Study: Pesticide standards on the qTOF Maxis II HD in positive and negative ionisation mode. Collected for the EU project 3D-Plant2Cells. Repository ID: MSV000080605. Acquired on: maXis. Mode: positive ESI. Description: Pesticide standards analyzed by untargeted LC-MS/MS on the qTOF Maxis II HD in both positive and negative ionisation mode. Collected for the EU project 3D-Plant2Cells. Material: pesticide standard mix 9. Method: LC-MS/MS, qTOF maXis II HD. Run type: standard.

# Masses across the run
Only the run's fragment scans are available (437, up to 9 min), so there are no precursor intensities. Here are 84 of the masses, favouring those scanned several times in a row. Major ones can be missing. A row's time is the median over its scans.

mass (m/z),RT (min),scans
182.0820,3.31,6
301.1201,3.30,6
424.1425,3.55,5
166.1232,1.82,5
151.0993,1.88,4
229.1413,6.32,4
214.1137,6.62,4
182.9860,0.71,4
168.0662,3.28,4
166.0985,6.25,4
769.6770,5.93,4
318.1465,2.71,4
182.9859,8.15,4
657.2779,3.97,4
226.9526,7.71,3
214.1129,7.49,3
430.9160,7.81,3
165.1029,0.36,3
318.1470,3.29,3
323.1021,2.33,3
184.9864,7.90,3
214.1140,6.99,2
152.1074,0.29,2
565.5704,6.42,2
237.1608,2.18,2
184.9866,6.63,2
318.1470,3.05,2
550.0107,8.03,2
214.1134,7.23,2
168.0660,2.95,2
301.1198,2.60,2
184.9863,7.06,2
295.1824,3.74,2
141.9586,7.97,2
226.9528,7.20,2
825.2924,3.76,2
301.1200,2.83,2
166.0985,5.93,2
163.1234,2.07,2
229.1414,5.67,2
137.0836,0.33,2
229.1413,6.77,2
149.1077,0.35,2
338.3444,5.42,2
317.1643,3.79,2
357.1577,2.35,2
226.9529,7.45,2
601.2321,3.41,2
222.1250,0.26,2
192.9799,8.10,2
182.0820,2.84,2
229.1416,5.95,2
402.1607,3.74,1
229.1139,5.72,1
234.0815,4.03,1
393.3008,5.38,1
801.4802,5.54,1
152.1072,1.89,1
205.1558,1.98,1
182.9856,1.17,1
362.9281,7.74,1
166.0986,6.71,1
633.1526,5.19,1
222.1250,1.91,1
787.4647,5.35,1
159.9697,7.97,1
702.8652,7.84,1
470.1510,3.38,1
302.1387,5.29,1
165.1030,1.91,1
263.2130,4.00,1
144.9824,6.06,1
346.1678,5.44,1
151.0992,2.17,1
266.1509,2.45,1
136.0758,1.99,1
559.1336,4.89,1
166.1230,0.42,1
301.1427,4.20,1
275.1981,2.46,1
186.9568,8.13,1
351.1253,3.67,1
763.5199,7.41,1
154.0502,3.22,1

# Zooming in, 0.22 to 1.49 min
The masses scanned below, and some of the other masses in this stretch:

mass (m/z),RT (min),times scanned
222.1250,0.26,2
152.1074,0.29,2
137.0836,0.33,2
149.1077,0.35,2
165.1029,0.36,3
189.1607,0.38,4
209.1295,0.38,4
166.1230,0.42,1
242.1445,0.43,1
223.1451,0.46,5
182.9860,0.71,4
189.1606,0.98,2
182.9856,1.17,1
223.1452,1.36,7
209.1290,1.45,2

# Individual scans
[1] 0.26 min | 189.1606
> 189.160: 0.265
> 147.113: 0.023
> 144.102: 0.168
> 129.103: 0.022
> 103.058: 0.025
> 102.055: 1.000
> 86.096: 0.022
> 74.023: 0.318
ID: Composition C9H21N2O2+; not identified further. Estimated probability 1.00. Likely class: Carboxylic acids and derivatives.
Annotated peaks:
74.023 = C2H4NO2+ loss of C7H17N
102.055 = C4H8NO2+ loss of C5H13N
144.102 = C7H14NO2+ loss of C2H7N
189.160 = C9H21N2O2+ (precursor)

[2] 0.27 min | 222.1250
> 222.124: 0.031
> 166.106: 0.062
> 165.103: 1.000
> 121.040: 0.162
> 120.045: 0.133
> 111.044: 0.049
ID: [M+H]+ of Formetanate (C11H15N3O2); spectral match. CNC(=O)Oc1cccc(N=CN(C)C)c1.
Annotated peaks:
111.044 = C6H7O2+ loss of C5H9N3
120.045 = C7H6NO+ loss of C4H10N2O
121.040 = C6H5N2O+ loss of C5H11NO
165.103 = C9H13N2O+ (*Oc1cccc(N=CN(C)C)c1)
222.124 = C11H16N3O2+ (precursor)

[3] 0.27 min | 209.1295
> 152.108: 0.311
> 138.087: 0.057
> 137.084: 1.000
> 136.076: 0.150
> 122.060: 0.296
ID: C11H16N2O2, seen as [M+H]+. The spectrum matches Aminocarb, N(C)C(=O)Oc1ccc(N(C)C)c(C)c1 (MSI level 2). (Benzenoids > Benzene and substituted derivatives).
Annotated peaks:
122.060 = C7H8NO+ loss of C4H9NO
136.076 = C8H10NO+ loss of C3H7NO
137.084 = C8H11NO+•
152.108 = C9H14NO+ (*Oc1ccc(N(C)C)c(C)c1)

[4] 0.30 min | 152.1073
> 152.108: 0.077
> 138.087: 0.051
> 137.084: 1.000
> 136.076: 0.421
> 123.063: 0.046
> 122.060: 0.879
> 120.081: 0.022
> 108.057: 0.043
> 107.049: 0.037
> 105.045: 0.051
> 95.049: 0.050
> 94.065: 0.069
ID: Composition C9H14NO+; not identified further. Possibly formed in the source. Estimated probability 1.00.
Annotated peaks:
94.065 = C6H8N+ loss of C3H6O
95.049 = C6H7O+ loss of C3H7N
122.060 = C7H8NO+ loss of C2H6
136.076 = C8H10NO+ loss of CH4
137.084 = C8H11NO+•
152.108 = C9H14NO+ (precursor)

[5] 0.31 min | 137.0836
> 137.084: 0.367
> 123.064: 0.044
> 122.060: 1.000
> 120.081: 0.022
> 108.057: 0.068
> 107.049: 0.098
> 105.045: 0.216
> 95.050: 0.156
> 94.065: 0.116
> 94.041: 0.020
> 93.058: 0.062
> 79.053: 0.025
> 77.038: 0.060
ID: Low-mass fragments fit 105.045 C6H5N2+, 95.050 C6H7O+, 94.065 C6H8N+, 77.038 C6H5+.

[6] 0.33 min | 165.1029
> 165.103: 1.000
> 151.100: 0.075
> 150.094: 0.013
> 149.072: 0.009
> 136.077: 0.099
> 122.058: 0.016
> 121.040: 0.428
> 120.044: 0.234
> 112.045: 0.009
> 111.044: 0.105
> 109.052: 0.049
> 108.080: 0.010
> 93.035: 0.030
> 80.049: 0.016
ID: Composition C9H13N2O+; not identified further. Possibly formed in the source. Estimated probability 1.00.
Annotated peaks:
109.052 = C6H7NO+•
120.044 = C7H6NO+ loss of C2H7N
121.040 = C6H5N2O+ loss of C3H8
136.077 = C8H10NO+ loss of CH3N
165.103 = C9H13N2O+ (precursor)

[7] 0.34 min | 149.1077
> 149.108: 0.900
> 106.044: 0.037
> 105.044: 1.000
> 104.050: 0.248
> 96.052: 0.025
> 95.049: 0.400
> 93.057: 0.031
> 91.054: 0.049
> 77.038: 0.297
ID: Ion C9H13N2+, likely [M+H]+ of C9H12N2; structure open. Estimated probability 0.95. Likely class: Benzene and substituted derivatives.
Annotated peaks:
91.054 = C7H7+ loss of C2H6N2
104.050 = C7H6N+ loss of C2H7N
105.044 = C6H5N2+ loss of C3H8
149.108 = C9H13N2+ (precursor)
Structure candidates for C9H12N2 [M+H]+, most likely first:
CN(C)C=Nc1ccccc1, p=0.46
other, p=0.54

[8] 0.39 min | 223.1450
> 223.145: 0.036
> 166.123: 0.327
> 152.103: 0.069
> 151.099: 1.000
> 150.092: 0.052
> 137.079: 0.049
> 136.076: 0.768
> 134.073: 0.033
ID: [M+H]+ of Mexacarbate (C12H18N2O2); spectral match. CNC(=O)Oc1cc(C)c(N(C)C)c(C)c1. (Benzene and substituted derivatives).
Annotated peaks:
136.076 = C8H10NO+ loss of C4H9NO
150.092 = C9H12NO+ loss of C3H7NO
151.099 = C9H13NO+•
166.123 = C10H16NO+ (*Oc1cc(C)c(N(C)C)c(C)c1)
223.145 = C12H19N2O2+ (precursor)

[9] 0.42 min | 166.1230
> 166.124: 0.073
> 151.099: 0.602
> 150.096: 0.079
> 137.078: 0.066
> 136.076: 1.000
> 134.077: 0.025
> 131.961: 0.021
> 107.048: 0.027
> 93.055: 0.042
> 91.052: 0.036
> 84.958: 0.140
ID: Best ion formula, uncertain: C10H16NO+. Possibly formed in the source. Estimated probability 0.89.
Annotated peaks:
136.076 = C8H10NO+ loss of C2H6
151.099 = C9H13NO+•
166.124 = C10H16NO+ (precursor)

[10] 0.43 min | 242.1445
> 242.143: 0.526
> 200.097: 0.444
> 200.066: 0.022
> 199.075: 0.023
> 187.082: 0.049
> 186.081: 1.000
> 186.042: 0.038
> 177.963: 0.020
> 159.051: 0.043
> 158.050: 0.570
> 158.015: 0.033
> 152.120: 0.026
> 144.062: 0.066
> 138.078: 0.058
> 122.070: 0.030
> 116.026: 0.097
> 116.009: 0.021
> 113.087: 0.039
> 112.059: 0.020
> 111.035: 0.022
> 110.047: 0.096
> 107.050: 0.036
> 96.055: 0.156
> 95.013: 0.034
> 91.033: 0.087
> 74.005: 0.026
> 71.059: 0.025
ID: [M+H]+ of C10H19N5S; best candidate, uncertain: Terbutryn, CCNc1nc(NC(C)(C)C)nc(SC)n1. Estimated probability 0.68. Likely class: Triazines.
Annotated peaks:
91.033 = C2H7N2S+ loss of C8H13N3
96.055 = C4H6N3+ loss of C6H14N2S
138.078 = C5H8N5+ loss of C5H12S
186.081 = C6H12N5S+ loss of C4H8
200.097 = C7H14N5S+ loss of C3H6
242.143 = C10H20N5S+ (precursor)
Structure candidates for C10H19N5S [M+H]+, most likely first:
Terbutryn, CCNc1nc(NC(C)(C)C)nc(SC)n1, p=0.68
Prometryn, CSc1nc(NC(C)C)nc(NC(C)C)n1, p=0.19
other, p=0.13

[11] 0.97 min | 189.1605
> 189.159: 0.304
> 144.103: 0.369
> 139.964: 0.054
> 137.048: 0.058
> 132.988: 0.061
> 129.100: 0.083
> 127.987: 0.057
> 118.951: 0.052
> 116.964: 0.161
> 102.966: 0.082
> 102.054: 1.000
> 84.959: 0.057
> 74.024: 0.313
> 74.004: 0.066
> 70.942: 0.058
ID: Best ion formula, uncertain: C9H21N2O2+. The call may need more than this one scan.

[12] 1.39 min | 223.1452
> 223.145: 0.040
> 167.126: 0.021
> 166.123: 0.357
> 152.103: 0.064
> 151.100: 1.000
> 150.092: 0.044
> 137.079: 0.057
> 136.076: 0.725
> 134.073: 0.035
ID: Neutral formula C12H18N2O2 ([M+H]+); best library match Mexacarbate, SMILES CNC(=O)Oc1cc(C)c(N(C)C)c(C)c1. Stereochemistry is not determined. Compound class: Benzenoids > Benzene and substituted derivatives.
Annotated peaks:
136.076 = C8H10NO+ loss of C4H9NO
150.092 = C9H12NO+ loss of C3H7NO
151.100 = C9H13NO+•
166.123 = C10H16NO+ (*Oc1cc(C)c(N(C)C)c(C)c1)
223.145 = C12H19N2O2+ (precursor)

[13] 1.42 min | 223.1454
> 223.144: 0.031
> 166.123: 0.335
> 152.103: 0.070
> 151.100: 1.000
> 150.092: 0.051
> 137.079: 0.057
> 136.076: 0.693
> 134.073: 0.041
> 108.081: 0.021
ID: [M+H]+, C12H18N2O2, CNC(=O)Oc1cc(C)c(N(C)C)c(C)c1, Mexacarbate [level 2]. Compound class: Benzene and substituted derivatives.
Annotated peaks:
108.081 = C7H10N+ loss of C5H9NO2
136.076 = C8H10NO+ loss of C4H9NO
150.092 = C9H12NO+ loss of C3H7NO
151.100 = C9H13NO+•
166.123 = C10H16NO+ (*Oc1cc(C)c(N(C)C)c(C)c1)
223.144 = C12H19N2O2+ (precursor)

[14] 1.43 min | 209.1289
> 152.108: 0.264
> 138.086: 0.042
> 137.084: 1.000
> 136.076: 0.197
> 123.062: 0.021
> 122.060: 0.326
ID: Level 2: Aminocarb | C11H16N2O2 | [M+H]+ | CNC(=O)Oc1ccc(N(C)C)c(C)c1. Compound class: Benzenoids > Benzene and substituted derivatives.
Annotated peaks:
122.060 = C7H8NO+ loss of C4H9NO
136.076 = C8H10NO+ loss of C3H7NO
137.084 = C8H11NO+•
152.108 = C9H14NO+ (*Oc1ccc(N(C)C)c(C)c1)

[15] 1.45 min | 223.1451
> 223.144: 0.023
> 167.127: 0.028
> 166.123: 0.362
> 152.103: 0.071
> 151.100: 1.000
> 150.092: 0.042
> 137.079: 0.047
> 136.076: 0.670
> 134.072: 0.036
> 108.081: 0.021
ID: Neutral formula C12H18N2O2 ([M+H]+); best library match Mexacarbate, SMILES CNC(=O)Oc1cc(C)c(N(C)C)c(C)c1. (Benzenoids > Benzene and substituted derivatives).
Annotated peaks:
108.081 = C7H10N+ loss of C5H9NO2
136.076 = C8H10NO+ loss of C4H9NO
150.092 = C9H12NO+ loss of C3H7NO
151.100 = C9H13NO+•
166.123 = C10H16NO+ (*Oc1cc(C)c(N(C)C)c(C)c1)
223.144 = C12H19N2O2+ (precursor)

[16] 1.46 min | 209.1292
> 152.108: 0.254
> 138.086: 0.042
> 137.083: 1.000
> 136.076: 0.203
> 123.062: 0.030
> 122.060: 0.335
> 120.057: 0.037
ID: Putatively Aminocarb (C11H16N2O2, [M+H]+): CNC(=O)Oc1ccc(N(C)C)c(C)c1. (Benzenoids / Benzene and substituted derivatives).
Annotated peaks:
122.060 = C7H8NO+ loss of C4H9NO
136.076 = C8H10NO+ loss of C3H7NO
137.083 = C8H11NO+•
152.108 = C9H14NO+ (*Oc1ccc(N(C)C)c(C)c1)

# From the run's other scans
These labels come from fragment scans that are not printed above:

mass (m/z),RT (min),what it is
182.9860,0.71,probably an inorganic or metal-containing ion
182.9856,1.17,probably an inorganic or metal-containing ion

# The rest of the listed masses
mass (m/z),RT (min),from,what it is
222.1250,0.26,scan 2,"putatively Formetanate, C11H15N3O2 [M+H]+"
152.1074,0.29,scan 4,C9H14NO+
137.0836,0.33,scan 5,unassigned
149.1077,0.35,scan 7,probably C9H12N2 [M+H]+
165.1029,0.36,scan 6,C9H13N2O+
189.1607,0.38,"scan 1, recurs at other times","C9H21N2O2+ (perhaps background, or a peak's tail)"
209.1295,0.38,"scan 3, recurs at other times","putatively Aminocarb, C11H16N2O2 [M+H]+ (perhaps background, or a peak's tail)"
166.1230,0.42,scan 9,tentatively C10H16NO+
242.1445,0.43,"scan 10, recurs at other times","tentatively Terbutryn, C10H19N5S [M+H]+ (perhaps background, or a peak's tail)"
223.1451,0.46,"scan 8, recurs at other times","putatively Mexacarbate, C12H18N2O2 [M+H]+ (perhaps background, or a peak's tail)"
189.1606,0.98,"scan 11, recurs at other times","tentatively C9H21N2O2+ (perhaps background, or a peak's tail)"
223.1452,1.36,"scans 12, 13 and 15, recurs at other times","putatively Mexacarbate, C12H18N2O2 [M+H]+ (perhaps background, or a peak's tail)"
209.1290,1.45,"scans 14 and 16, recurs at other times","putatively Aminocarb, C11H16N2O2 [M+H]+ (perhaps background, or a peak's tail)"